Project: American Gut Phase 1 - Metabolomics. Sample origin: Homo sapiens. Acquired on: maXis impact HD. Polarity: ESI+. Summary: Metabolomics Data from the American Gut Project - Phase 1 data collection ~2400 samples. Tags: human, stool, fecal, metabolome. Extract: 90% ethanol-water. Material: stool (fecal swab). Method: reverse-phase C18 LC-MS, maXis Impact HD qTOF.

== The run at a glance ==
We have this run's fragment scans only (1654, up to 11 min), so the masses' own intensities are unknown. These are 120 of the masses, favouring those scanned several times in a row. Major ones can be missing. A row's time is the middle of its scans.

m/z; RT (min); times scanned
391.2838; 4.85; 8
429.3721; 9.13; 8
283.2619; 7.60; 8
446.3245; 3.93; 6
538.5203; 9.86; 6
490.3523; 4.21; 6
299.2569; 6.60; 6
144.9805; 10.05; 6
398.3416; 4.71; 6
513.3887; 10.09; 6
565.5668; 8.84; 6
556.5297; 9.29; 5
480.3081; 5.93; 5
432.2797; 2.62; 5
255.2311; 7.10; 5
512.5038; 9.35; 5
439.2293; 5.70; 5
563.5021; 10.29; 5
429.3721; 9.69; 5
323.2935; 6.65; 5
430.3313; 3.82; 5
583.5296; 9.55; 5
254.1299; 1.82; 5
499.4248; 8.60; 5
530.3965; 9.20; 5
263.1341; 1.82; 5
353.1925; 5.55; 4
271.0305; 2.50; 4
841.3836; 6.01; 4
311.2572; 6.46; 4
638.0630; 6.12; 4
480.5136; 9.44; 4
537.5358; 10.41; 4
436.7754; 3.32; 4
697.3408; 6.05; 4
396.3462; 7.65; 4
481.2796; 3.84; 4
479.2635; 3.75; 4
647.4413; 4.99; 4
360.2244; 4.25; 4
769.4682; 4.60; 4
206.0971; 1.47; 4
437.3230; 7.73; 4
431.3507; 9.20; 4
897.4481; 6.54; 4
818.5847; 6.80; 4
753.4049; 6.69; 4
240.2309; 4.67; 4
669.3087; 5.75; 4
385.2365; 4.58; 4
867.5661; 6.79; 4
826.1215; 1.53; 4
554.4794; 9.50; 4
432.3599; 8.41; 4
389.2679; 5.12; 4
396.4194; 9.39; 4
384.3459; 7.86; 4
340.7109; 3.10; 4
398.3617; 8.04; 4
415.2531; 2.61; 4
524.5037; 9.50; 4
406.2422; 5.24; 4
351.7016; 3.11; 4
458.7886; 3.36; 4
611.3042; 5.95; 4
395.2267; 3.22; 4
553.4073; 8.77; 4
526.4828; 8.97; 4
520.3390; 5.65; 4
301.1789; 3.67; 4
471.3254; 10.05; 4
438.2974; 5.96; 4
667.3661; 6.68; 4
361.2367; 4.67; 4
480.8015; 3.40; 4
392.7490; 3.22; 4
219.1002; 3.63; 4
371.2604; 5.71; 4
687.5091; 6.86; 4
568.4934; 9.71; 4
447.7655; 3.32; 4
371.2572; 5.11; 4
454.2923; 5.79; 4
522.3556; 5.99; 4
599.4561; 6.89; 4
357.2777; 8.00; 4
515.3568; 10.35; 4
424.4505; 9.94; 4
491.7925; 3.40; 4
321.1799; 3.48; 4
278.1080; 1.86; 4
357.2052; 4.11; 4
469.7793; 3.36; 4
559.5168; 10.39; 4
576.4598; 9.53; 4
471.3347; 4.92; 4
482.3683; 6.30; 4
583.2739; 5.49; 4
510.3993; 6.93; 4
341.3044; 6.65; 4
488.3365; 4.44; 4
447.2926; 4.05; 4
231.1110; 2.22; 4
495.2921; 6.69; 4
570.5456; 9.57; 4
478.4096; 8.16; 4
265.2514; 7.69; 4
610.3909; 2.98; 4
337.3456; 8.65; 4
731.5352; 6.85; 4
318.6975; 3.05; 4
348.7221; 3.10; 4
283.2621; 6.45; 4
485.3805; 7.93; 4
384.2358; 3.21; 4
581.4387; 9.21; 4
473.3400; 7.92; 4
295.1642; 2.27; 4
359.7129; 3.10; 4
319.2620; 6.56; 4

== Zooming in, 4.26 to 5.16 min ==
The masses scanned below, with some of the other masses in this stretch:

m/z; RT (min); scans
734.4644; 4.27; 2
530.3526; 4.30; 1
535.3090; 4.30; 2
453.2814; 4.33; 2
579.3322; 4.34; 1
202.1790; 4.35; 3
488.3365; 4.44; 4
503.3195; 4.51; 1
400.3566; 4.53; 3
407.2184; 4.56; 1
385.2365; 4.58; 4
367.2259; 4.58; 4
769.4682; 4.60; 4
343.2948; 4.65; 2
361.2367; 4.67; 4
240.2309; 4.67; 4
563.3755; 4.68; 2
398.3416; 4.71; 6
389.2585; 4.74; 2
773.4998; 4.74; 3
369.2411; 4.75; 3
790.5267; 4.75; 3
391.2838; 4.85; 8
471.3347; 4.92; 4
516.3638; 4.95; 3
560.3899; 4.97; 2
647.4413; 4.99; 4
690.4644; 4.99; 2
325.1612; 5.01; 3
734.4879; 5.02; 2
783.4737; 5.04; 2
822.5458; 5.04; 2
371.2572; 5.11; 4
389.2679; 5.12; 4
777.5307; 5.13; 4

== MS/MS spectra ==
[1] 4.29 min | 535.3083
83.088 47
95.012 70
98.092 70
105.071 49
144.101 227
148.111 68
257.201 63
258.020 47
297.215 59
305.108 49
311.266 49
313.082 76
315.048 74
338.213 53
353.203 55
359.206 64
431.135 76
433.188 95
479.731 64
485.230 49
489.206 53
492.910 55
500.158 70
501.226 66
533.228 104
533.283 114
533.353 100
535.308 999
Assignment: Best ion formula, uncertain: C24H48NaO11+. Another ion of the same compound would help confirm this.

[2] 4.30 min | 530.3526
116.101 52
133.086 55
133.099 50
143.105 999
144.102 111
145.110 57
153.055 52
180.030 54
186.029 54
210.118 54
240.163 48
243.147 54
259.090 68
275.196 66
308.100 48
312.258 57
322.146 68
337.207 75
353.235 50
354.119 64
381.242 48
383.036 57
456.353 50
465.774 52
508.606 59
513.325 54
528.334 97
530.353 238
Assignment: Best ion formula, uncertain: C24H52NO11+. This scan alone may not settle the call.
Peak assignments:
133.086 = C6H13O3+
133.099 = C10H13+
143.105 = C8H15O2+
275.196 = C18H27O2+
513.325 = C24H49O11+ (NH3 lost)
530.353 = C24H52NO11+ (precursor)

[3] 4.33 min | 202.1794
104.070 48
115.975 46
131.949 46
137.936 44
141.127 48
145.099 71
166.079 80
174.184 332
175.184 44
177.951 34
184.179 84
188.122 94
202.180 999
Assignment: Precursor loses CO to 174.184. Low-mass fragments fit 174.184 C10H24NO+, 104.070 C4H10NO2+.

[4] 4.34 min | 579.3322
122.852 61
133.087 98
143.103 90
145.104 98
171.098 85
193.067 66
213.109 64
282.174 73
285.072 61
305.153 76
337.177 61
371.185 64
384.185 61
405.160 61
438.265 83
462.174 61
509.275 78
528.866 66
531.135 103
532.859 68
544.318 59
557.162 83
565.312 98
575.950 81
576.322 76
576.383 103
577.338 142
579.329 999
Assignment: Best ion formula, uncertain: C26H52NaO12+. Another ion of the same compound would help confirm this.

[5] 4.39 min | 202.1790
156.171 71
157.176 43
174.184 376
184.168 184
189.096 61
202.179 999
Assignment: C11H24NO2+; most likely C11H23NO2 as [M+H]+. No structure assigned.
Candidates for C11H23NO2 [M+H]+, with the chance of each:
CCCCCCCCN(C=O)CCO (in silico) (0.18)
none of these (0.82)
Peak assignments:
174.184 = C10H24NO+ (CO lost)
184.168 = C11H22NO+ (H2O lost)
202.179 = C11H24NO2+ (precursor)

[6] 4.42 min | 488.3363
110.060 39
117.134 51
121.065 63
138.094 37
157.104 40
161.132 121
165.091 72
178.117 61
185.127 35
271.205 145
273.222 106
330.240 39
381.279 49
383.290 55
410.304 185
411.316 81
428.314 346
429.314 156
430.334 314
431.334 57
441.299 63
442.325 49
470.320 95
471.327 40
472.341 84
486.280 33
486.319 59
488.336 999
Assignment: Precursor loses H2O to 470.320, CH2O2 to 442.325.

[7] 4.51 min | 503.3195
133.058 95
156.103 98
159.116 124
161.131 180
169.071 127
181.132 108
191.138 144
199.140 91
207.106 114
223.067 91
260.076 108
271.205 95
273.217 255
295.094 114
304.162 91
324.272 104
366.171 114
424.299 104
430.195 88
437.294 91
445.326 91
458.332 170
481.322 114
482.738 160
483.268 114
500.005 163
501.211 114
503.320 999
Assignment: Best ion formula, uncertain: C29H44NO6+. What was isolated is the M+1 isotope of that ion.

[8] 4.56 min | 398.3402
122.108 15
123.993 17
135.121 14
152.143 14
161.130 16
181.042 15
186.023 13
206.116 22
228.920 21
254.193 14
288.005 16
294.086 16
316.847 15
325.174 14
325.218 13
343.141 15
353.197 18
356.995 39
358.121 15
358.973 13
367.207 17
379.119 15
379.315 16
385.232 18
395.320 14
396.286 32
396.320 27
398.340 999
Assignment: Best ion formula, uncertain: C27H44NO+. This scan alone may not settle the call.

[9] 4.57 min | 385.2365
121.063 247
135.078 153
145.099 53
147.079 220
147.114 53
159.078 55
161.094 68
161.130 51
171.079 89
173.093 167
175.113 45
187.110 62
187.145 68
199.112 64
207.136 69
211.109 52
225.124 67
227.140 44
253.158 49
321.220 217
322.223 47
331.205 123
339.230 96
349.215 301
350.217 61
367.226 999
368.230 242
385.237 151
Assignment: Level 3: related to the [M+H-2H2O]+ ion of 3-alpha-7-beta-12-keto, CC(CCC(=O)O)C1CCC2C3C(O)CC4CC(O)CCC4(C)C3CC(=O)C12C, with +O -H2 (+13.9793 Da). 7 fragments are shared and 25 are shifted. That gives C24H33O4+. The link is tentative.
Peak assignments:
121.063 = C8H9O+
135.078 = C9H11O+
145.099 = C11H13+
147.079 = C10H11O+
161.094 = C11H13O+
171.079 = C12H11O+
187.110 = C13H15O+
211.109 = C15H15O+
225.124 = C16H17O+
227.140 = C16H19O+
321.220 = C23H29O+ (CH2O2 + H2O lost)
331.205 = C24H27O+ (3 H2O lost)
339.230 = C23H31O2+ (CH2O2 lost)
349.215 = C24H29O2+ (2 H2O lost)
367.226 = C24H31O3+ (H2O lost)
385.237 = C24H33O4+ (precursor)

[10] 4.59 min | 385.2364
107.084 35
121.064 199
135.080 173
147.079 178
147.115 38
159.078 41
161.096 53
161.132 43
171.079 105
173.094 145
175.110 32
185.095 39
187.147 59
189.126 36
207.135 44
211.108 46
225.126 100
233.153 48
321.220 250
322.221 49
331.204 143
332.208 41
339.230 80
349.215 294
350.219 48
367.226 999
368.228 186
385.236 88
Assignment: Composition C24H33O4+; not identified further.
Peak assignments:
121.064 = C8H9O+
135.080 = C9H11O+
147.079 = C10H11O+
159.078 = C11H11O+
171.079 = C12H11O+
173.094 = C12H13O+
187.147 = C14H19+
207.135 = C13H19O2+
225.126 = C16H17O+
321.220 = C23H29O+ (CH2O2 + H2O lost)
331.204 = C24H27O+ (3 H2O lost)
339.230 = C23H31O2+ (CH2O2 lost)
349.215 = C24H29O2+ (2 H2O lost)
385.236 = C24H33O4+ (precursor)

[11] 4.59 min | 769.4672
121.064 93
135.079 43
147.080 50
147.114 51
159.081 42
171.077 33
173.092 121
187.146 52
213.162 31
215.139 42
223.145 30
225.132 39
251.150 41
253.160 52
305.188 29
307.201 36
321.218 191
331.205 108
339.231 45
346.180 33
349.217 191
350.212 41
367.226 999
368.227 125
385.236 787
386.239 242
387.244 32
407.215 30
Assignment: Best ion formula, uncertain: C48H65O8+.

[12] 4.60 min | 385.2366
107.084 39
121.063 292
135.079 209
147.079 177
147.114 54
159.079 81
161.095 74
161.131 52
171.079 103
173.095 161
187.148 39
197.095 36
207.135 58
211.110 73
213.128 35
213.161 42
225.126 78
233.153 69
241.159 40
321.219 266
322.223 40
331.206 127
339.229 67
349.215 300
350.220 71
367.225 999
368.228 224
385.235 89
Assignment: Composition C24H33O4+; not identified further.
Peak assignments:
121.063 = C8H9O+
135.079 = C9H11O+
147.079 = C10H11O+
159.079 = C11H11O+
161.095 = C11H13O+
161.131 = C12H17+
171.079 = C12H11O+
173.095 = C12H13O+
207.135 = C13H19O2+
211.110 = C15H15O+
213.161 = C16H21+
225.126 = C16H17O+
321.219 = C23H29O+ (CH2O2 + H2O lost)
339.229 = C23H31O2+ (CH2O2 lost)
349.215 = C24H29O2+ (2 H2O lost)
367.225 = C24H31O3+ (H2O lost)
385.235 = C24H33O4+ (precursor)

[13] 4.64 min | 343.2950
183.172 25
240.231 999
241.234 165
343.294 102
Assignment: Composition C19H39N2O3+; not identified further. Class: Carboxylic acids and derivatives.
Peak assignments:
240.231 = C15H30NO+
343.294 = C19H39N2O3+ (precursor)

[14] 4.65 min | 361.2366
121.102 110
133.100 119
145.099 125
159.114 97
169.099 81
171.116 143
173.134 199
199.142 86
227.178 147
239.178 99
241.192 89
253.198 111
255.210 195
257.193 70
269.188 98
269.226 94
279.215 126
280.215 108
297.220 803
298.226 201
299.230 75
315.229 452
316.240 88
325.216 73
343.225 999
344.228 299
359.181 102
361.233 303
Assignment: C22H33O4+; most likely C22H32O4 as [M+H]+. No structure assigned.
Candidates for C22H32O4 [M+H]+, with the chance of each:
CC(C(=O)O)C1CCC2C3CCC4CC5CCC4(C)C3(O5)C(=O)CC12C (0.10)
CC(=O)C1(O)CCC2C3CC=C4CC(OC=O)CCC4(C)C3CCC21C (0.03)
CC(=O)C1(C(=O)O)CCC2C3CC=C4CC(O)CCC4(C)C3CCC21C (0.03)
none of these (0.84)
Peak assignments:
133.100 = C10H13+
145.099 = C11H13+
169.099 = C13H13+
171.116 = C13H15+
227.178 = C17H23+
239.178 = C18H23+
241.192 = C18H25+
255.210 = C19H27+
269.188 = C19H25O+ (C3H8O3 lost)
280.215 = C21H28+•
297.220 = C21H29O+ (CH2O2 + H2O lost)
315.229 = C21H31O2+ (CH2O2 lost)
343.225 = C22H31O3+ (H2O lost)
361.233 = C22H33O4+ (precursor)

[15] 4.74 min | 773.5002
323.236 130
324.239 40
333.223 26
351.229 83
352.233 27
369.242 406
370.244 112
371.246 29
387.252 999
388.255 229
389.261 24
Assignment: Composition C48H69O8+; not identified further. Class: Steroids and steroid derivatives.
Peak assignments:
351.229 = C24H31O2+
387.252 = C24H35O4+

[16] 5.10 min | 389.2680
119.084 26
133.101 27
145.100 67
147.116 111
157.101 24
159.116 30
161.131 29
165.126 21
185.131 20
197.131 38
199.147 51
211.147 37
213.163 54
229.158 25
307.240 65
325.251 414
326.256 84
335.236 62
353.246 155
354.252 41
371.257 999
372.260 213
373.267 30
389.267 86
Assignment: Composition C24H37O4+; not identified further. Class: Steroids and steroid derivatives.
Peak assignments:
145.100 = C11H13+
147.116 = C11H15+
199.147 = C15H19+
213.163 = C16H21+
307.240 = C23H31+
325.251 = C23H33O+ (CH2O2 + H2O lost)
353.246 = C24H33O2+ (2 H2O lost)
371.257 = C24H35O3+ (H2O lost)
389.267 = C24H37O4+ (precursor)

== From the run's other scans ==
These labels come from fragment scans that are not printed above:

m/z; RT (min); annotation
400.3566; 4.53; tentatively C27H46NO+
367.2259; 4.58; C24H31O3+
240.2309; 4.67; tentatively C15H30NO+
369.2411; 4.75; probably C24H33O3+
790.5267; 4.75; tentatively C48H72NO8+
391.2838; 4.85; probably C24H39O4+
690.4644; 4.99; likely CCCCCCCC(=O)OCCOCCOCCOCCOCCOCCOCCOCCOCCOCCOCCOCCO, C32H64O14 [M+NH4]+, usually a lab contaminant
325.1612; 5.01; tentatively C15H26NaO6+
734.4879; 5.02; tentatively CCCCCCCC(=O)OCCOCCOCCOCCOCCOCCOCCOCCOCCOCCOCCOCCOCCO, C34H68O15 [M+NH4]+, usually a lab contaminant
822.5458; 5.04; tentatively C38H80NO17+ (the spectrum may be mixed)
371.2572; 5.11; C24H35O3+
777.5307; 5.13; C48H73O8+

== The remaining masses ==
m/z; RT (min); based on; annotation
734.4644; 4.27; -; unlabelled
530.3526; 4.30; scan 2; tentatively C24H52NO11+
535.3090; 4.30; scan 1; tentatively C24H48NaO11+
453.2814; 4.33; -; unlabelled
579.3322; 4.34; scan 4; tentatively C26H52NaO12+
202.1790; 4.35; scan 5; probably C11H23NO2 [M+H]+
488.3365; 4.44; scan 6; unlabelled
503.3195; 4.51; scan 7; perhaps an isotope peak of C29H44NO6+
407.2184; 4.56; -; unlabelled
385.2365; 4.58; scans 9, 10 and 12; C24H33O4+
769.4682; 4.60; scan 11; tentatively C48H65O8+
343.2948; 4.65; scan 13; C19H39N2O3+
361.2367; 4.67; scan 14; probably C22H32O4 [M+H]+
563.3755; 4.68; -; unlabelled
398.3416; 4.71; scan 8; tentatively C27H44NO+
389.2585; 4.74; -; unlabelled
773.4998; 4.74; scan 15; C48H69O8+
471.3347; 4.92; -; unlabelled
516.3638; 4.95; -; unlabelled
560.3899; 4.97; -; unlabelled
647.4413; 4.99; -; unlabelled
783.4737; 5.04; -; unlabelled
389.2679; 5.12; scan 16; C24H37O4+